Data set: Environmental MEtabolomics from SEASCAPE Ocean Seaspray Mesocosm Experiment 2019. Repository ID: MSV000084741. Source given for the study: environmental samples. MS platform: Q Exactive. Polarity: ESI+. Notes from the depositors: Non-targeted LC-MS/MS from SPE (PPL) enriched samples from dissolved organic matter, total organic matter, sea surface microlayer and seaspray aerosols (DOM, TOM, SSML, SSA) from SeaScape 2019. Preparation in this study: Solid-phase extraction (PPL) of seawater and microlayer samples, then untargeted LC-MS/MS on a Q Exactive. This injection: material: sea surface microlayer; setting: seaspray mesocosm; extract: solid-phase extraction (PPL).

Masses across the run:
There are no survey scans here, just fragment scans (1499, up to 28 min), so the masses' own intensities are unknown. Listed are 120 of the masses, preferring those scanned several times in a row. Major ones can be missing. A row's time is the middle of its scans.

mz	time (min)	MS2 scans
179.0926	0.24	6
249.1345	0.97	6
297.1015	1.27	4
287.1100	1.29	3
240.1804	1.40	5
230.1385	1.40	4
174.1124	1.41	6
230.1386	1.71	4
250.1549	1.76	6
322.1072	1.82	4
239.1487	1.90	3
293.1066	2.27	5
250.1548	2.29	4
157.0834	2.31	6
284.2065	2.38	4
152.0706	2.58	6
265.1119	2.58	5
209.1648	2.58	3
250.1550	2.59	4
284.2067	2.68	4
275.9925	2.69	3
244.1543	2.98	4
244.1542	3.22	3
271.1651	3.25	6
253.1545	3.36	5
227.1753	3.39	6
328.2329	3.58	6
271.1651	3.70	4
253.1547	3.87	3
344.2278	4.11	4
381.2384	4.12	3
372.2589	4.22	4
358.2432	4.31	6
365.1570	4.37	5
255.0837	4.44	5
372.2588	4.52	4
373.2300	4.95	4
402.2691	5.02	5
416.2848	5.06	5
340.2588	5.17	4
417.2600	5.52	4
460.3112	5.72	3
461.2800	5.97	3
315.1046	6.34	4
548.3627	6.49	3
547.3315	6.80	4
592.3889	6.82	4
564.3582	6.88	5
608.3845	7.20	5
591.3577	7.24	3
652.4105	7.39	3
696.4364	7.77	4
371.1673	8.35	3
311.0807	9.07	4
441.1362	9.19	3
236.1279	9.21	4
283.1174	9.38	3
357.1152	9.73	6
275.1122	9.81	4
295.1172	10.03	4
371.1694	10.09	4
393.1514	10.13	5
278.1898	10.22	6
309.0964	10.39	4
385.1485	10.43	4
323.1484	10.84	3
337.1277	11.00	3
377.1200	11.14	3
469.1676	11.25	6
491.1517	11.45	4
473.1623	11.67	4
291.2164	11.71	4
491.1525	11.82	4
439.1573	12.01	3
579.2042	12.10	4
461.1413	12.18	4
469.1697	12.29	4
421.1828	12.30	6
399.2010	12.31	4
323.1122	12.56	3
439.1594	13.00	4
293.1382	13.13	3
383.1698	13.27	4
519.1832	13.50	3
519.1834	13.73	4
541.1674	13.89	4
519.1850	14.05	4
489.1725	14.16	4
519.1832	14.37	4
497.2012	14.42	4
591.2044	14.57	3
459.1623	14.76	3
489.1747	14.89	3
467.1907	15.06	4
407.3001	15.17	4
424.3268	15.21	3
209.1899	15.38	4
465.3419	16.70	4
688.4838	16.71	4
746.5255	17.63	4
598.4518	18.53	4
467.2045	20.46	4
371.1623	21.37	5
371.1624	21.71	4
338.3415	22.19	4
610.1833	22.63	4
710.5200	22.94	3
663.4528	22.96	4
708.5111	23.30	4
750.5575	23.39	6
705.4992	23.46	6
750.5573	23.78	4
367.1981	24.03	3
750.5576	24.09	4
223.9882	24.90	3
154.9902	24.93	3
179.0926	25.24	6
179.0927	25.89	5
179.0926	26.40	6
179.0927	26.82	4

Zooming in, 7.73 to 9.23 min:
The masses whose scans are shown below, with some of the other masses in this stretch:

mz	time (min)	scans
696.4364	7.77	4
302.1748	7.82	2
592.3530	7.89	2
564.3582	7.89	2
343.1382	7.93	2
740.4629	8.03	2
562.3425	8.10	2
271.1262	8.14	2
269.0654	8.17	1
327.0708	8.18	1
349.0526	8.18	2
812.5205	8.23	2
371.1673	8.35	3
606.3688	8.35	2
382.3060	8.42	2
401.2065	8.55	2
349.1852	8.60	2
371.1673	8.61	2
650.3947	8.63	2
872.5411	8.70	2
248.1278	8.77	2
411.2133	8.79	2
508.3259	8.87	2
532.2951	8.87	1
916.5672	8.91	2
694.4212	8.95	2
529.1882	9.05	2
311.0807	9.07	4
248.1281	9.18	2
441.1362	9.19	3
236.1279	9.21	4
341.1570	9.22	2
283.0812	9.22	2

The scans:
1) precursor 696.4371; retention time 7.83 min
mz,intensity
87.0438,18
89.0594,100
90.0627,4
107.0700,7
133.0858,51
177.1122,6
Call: Peaks explained: 133.0858 C6H13O3+, 89.0594 C4H9O2+. [M+NH4]+ of C30H62O16, probably HO-PEG15-OH, OCCOCCOCCOCCOCCOCCOCCOCCOCCOCCOCCOCCOCCOCCOCCO. Confidence 0.89. Class: Organooxygen compounds.
Candidates for C30H62O16 [M+NH4]+, with the chance of each: HO-PEG15-OH, OCCOCCOCCOCCOCCOCCOCCOCCOCCOCCOCCOCCOCCOCCOCCO (0.89); not listed (0.11)

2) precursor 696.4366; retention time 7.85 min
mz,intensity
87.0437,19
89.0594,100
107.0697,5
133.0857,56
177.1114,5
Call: [M+NH4]+ of C30H62O16, probably HO-PEG15-OH, OCCOCCOCCOCCOCCOCCOCCOCCOCCOCCOCCOCCOCCOCCOCCO. Confidence 0.89.
Candidates for C30H62O16 [M+NH4]+, with the chance of each: HO-PEG15-OH, OCCOCCOCCOCCOCCOCCOCCOCCOCCOCCOCCOCCOCCOCCOCCO (0.89); not listed (0.11)

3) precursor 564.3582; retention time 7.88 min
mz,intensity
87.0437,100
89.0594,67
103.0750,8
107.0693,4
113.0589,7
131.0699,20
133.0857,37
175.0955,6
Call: Assigned product ions: 133.0857 C6H13O3+, 131.0699 C6H11O3+, 113.0589 C6H9O2+, 103.0750 C5H11O2+, 89.0594 C4H9O2+, 87.0437 C4H7O2+. [M+NH4]+ of C24H50O13, probably dodecaethylene glycol, OCCOCCOCCOCCOCCOCCOCCOCCOCCOCCOCCOCCO. Confidence 0.84. Class: Organooxygen compounds.
Candidates for C24H50O13 [M+NH4]+, with the chance of each: dodecaethylene glycol, OCCOCCOCCOCCOCCOCCOCCOCCOCCOCCOCCOCCO (0.84); not listed (0.16)

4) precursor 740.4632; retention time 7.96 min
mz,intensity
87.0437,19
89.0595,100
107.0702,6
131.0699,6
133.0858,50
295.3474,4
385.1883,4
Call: [M+NH4]+ of C32H66O17, probably HO-PEG16-OH, OCCOCCOCCOCCOCCOCCOCCOCCOCCOCCOCCOCCOCCOCCOCCOCCO. Confidence 0.81. Class: Organooxygen compounds.
Candidates for C32H66O17 [M+NH4]+, with the chance of each: HO-PEG16-OH, OCCOCCOCCOCCOCCOCCOCCOCCOCCOCCOCCOCCOCCOCCOCCOCCO (0.81); not listed (0.19)

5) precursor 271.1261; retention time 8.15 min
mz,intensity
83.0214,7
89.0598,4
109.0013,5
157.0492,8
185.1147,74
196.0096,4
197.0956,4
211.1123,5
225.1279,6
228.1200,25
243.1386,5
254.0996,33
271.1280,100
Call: Precursor loses NH3 to 254.0996, HNCO to 228.1200. Tentative formulas, best first: C10H20N2NaO5+, score 0.42. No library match.

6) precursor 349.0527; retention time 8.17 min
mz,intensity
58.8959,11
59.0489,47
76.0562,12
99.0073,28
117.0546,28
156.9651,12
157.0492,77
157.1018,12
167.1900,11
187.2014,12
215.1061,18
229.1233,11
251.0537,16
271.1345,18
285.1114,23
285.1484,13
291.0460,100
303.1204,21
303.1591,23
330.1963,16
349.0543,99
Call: C14H14NaO9+; most likely C14H14O9 as [M+Na]+. No structure assigned. This ion alone may not settle the call. Confidence 0.78.

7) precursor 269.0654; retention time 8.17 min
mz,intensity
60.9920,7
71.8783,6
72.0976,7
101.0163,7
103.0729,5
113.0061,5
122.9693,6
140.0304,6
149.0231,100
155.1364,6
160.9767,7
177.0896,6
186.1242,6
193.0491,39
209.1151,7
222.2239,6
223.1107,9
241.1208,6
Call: Fragment formulas: 193.0491 C10H9O4+, 149.0231 C8H5O3+. Best ion formula, uncertain: C12H13O7+. Confidence 0.81.

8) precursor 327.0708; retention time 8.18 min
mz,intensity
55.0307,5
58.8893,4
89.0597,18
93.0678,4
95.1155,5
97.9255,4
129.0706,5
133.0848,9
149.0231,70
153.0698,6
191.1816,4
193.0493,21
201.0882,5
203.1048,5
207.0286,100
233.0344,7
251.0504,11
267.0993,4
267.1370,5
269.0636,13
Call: Elutes with scan 6, and together they fit one molecule, C14H14O9, as [M+Na]+ there and [M+H]+ here. Without that clue: Tentative formulas, best first: C14H15O9+, score 0.80. Top candidate: [M+H]+ of C14H14O9. If C14H15O9+: peaks explained: 207.0286 C10H7O5+, 193.0493 C10H9O4+, 149.0231 C8H5O3+, 89.0597 C4H9O2+. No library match.

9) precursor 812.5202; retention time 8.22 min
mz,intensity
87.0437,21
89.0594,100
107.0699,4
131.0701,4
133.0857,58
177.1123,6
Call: C36H78NO18+; most likely C36H74O18 as [M+NH4]+. No structure assigned. Confidence 0.89.

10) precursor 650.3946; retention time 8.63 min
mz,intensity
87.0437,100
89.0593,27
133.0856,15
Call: [M+NH4]+ of C28H56O15, probably CC(=O)OCCOCCOCCOCCOCCOCCOCCOCCOCCOCCOCCOCCOCCO. Confidence 0.75. Class: Carboxylic acids and derivatives.
Candidates for C28H56O15 [M+NH4]+, with the chance of each: CC(=O)OCCOCCOCCOCCOCCOCCOCCOCCOCCOCCOCCOCCOCCO (0.75); not listed (0.25)

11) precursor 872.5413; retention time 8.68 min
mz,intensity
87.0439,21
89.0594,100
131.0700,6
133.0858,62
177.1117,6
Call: Fragment formulas: 133.0858 C6H13O3+, 89.0594 C4H9O2+. [M+NH4]+ of C38H78O20, probably OCCOCCOCCOCCOCCOCCOCCOCCOCCOCCOCCOCCOCCOCCOCCOCCOCCOCCOCCO. Confidence 0.73.
Candidates for C38H78O20 [M+NH4]+, with the chance of each: OCCOCCOCCOCCOCCOCCOCCOCCOCCOCCOCCOCCOCCOCCOCCOCCOCCOCCOCCO (0.73); not listed (0.27)

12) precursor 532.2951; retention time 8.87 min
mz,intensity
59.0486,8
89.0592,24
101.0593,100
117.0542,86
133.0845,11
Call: C22H46NO13+; most likely C22H42O13 as [M+NH4]+. No structure assigned. Confidence 0.86. Class: Carboxylic acids and derivatives.
Candidates for C22H42O13 [M+NH4]+, with the chance of each: COC(=O)COCCOCCOCCOCCOCCOCCOCCOCCOCC(=O)OC (0.33); O=C(O)CCOCCOCCOCCOCCOCCOCCOCCOCCOCCC(=O)O (0.19); not listed (0.48)

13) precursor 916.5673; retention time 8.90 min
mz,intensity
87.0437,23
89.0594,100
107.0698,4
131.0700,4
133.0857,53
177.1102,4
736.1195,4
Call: [M+NH4]+ of C40H82O21, probably OCCOCCOCCOCCOCCOCCOCCOCCOCCOCCOCCOCCOCCOCCOCCOCCOCCOCCOCCOCCO. Confidence 0.75.
Candidates for C40H82O21 [M+NH4]+, with the chance of each: OCCOCCOCCOCCOCCOCCOCCOCCOCCOCCOCCOCCOCCOCCOCCOCCOCCOCCOCCOCCO (0.75); not listed (0.25)

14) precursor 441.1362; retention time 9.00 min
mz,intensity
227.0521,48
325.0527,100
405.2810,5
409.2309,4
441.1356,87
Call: Best ion formula, uncertain: C18H26NaO11+. This scan alone may not settle the call. Confidence 0.69.

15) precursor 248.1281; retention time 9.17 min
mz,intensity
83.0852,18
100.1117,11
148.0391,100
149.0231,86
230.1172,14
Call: Precursor loses H2O to 230.1172. [M+H]+ of C14H17NO3, probably 2-(cyclohexylcarbamoyl)benzoic acid, O=C(O)c1ccccc1C(=O)NC1CCCCC1. Confidence 0.76.
Candidates for C14H17NO3 [M+H]+, with the chance of each: 2-(cyclohexylcarbamoyl)benzoic acid, O=C(O)c1ccccc1C(=O)NC1CCCCC1 (0.76); not listed (0.24)

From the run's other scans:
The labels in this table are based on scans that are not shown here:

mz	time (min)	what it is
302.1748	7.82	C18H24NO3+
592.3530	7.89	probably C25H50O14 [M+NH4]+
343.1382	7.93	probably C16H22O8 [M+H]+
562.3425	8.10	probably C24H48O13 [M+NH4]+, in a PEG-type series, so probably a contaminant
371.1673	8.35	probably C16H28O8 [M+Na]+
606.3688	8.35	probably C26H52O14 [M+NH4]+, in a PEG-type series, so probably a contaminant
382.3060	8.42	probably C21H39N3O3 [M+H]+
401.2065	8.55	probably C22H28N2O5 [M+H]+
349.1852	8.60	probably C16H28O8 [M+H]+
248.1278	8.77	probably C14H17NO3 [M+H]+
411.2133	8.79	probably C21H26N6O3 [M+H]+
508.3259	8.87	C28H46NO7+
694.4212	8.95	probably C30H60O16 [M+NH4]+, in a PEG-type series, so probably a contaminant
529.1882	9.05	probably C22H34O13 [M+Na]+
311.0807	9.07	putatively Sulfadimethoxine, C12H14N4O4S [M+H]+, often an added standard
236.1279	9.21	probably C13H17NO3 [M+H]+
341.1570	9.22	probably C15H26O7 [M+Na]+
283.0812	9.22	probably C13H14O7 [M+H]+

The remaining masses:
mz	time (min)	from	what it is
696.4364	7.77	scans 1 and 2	likely HO-PEG15-OH, C30H62O16 [M+NH4]+, usually a lab contaminant
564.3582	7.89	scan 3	likely dodecaethylene glycol, C24H50O13 [M+NH4]+, usually a lab contaminant
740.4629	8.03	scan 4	likely HO-PEG16-OH, C32H66O17 [M+NH4]+, usually a lab contaminant
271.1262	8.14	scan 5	no label
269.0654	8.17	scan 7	tentatively C12H13O7+
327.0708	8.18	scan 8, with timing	probably [M+H]+ of the molecule that gives 349.0526 (C14H14O9)
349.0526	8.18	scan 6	probably C14H14O9 [M+Na]+
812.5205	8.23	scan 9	probably C36H74O18 [M+NH4]+
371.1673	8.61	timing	probably [M+Na]+ of the molecule that gives 349.1852 (C16H28O8)
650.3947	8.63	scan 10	likely CC(=O)OCCOCCOCCOCCOCCOCCOCCOCCOCCOCCOCCOCCOCCO, C28H56O15 [M+NH4]+, usually a lab contaminant
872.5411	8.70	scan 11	likely OCCOCCOCCOCCOCCOCCOCCOCCOCCOCCOCCOCCOCCOCCOCCOCCOCCOCCOCCO, C38H78O20 [M+NH4]+, usually a lab contaminant
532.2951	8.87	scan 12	probably C22H42O13 [M+NH4]+
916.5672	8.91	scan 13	likely OCCOCCOCCOCCOCCOCCOCCOCCOCCOCCOCCOCCOCCOCCOCCOCCOCCOCCOCCOCCO, C40H82O21 [M+NH4]+, usually a lab contaminant
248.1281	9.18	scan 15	likely 2-(cyclohexylcarbamoyl)benzoic acid, C14H17NO3 [M+H]+
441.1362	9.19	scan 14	tentatively C18H26NaO11+

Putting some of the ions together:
- At 8.18 min, 2 masses probably come from one molecule, C14H14O9: 349.0526 [M+Na]+ and 327.0708 [M+H]+.
- At 8.60 min, 2 masses probably come from one molecule, C16H28O8: 349.1852 [M+H]+ and 371.1673 [M+Na]+.